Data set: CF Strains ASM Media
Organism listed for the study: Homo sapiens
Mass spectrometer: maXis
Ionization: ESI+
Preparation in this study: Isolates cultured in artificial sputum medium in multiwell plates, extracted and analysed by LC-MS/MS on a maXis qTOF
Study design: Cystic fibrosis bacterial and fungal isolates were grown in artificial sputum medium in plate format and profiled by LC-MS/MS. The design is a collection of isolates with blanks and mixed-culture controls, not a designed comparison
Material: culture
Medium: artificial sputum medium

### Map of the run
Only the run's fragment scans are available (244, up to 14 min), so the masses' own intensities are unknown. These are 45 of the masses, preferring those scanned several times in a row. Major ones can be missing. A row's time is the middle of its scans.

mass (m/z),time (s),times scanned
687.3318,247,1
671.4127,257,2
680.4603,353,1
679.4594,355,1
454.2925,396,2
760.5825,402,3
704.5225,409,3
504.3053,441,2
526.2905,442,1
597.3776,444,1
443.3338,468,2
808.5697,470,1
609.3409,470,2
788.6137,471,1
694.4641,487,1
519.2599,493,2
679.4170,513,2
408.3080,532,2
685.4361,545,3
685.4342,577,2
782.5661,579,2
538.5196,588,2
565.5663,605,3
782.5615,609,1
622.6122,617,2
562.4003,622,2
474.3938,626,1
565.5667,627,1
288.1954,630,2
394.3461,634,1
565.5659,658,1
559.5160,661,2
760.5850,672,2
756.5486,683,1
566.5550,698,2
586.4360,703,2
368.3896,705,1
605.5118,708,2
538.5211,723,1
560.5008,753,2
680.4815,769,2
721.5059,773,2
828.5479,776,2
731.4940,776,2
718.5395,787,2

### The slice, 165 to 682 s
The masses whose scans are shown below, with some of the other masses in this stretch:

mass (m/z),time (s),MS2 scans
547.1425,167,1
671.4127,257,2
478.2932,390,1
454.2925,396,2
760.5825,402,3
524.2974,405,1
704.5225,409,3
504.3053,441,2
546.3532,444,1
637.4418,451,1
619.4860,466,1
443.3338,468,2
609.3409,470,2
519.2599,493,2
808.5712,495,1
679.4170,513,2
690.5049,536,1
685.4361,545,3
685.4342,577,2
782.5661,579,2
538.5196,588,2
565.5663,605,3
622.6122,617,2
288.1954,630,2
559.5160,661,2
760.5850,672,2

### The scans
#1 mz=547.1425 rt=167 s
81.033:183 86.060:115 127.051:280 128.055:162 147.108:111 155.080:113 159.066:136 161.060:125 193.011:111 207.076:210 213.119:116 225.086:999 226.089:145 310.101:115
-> Assigned ions: 225.086 C10H13N2O4+, 207.076 C10H11N2O3+. Best ion formula, uncertain: C20H28N4O12P+.
Possible structures for C20H27N4O12P [M+H]+ (probability):
Cc1cn(C2CC(O)C(COP(=O)(O)OC3CC(n4cc(C)c(=O)[nH]c4=O)OC3CO)O2)c(=O)[nH]c1=O (0.42)
Cc1cn(C2CC(O)C(COP(=O)(O)OCC3OC(n4cc(C)c(=O)[nH]c4=O)CC3O)O2)c(=O)[nH]c1=O (0.09)
not listed (0.49)

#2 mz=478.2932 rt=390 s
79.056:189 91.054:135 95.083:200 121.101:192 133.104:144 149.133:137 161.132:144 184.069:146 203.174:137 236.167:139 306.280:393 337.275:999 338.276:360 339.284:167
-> Composition C23H45NO7P+; not identified further. Likely class: Glycerophospholipids.

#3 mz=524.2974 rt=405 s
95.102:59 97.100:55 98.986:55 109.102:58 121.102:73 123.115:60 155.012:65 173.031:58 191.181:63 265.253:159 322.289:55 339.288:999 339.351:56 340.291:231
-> Fragments: 339.288 C21H39O3+, 265.253 C18H33O+, 121.102 C9H13+, 109.102 C8H13+. Composition C24H47NO9P+; not identified further.

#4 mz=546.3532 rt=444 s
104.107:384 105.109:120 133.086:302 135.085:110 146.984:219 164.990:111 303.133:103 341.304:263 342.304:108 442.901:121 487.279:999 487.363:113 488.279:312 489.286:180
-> Assigned product ions: 487.279 C23H45NaO7P+, 341.304 C21H41O3+, 303.133 C12H25NaO5P+, 146.984 C4H4O4P+, 104.107 C5H14NO+. Lipid LPC 18:0 (C26H54NO7P, [M+Na]+); chains and positions are not fixed.

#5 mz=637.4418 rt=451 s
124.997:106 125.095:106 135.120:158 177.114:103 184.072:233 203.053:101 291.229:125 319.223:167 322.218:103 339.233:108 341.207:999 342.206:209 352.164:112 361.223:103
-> Best ion formula, uncertain: C35H61N2O8+. A better scan would help confirm this.

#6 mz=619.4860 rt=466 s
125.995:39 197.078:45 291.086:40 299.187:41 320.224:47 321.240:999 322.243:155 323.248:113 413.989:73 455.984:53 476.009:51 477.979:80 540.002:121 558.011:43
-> Best ion formula, uncertain: C36H68NaO6+. A better scan would help confirm this.

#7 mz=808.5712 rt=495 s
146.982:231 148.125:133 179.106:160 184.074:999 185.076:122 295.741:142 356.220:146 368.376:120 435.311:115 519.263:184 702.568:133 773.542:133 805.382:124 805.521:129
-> Best ion formula, uncertain: C42H83NO11P+.
Possible structures for C42H82NO11P [M+H]+ (probability):
CCCCCCCCCCCCCCCC(=O)OCC(COP(=O)([O-])OCC[N+](C)(C)C)OC(=O)CCCCCCCC1OOC(CCCCCCCC)O1 (0.45)
not listed (0.55)

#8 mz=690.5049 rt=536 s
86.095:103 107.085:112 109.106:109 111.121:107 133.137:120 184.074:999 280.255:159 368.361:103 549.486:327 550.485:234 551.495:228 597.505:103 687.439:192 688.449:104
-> Assigned product ions: 549.486 C35H65O4+, 184.074 C5H15NO4P+. Best ion formula, uncertain: C37H73NO8P+. Likely class: Glycerophospholipids.

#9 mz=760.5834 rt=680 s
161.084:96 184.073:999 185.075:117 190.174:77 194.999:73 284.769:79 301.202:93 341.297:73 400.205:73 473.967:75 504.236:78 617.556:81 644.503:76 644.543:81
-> Composition C42H83NO8P+; not identified further. Likely class: Glycerophospholipids.

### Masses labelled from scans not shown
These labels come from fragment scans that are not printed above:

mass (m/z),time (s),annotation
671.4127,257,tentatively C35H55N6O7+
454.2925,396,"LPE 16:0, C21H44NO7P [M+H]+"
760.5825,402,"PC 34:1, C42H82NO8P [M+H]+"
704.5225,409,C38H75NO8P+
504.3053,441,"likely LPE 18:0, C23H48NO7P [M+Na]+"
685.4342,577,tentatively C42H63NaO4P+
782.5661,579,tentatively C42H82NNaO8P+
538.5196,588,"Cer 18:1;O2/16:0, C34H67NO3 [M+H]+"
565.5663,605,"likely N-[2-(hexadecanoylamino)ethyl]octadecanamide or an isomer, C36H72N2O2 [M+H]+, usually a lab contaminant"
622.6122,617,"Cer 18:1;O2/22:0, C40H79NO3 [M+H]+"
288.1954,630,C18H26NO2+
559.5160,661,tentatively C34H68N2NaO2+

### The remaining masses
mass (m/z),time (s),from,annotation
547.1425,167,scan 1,tentatively C20H28N4O12P+
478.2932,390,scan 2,C23H45NO7P+
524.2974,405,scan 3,C24H47NO9P+
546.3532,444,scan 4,"LPC 18:0, C26H54NO7P [M+Na]+"
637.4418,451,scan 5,tentatively C35H61N2O8+
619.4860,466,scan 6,tentatively C36H68NaO6+
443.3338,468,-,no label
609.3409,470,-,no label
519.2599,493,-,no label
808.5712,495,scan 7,tentatively C42H83NO11P+
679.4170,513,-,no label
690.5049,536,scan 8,tentatively C37H73NO8P+
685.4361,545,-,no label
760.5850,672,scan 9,C42H83NO8P+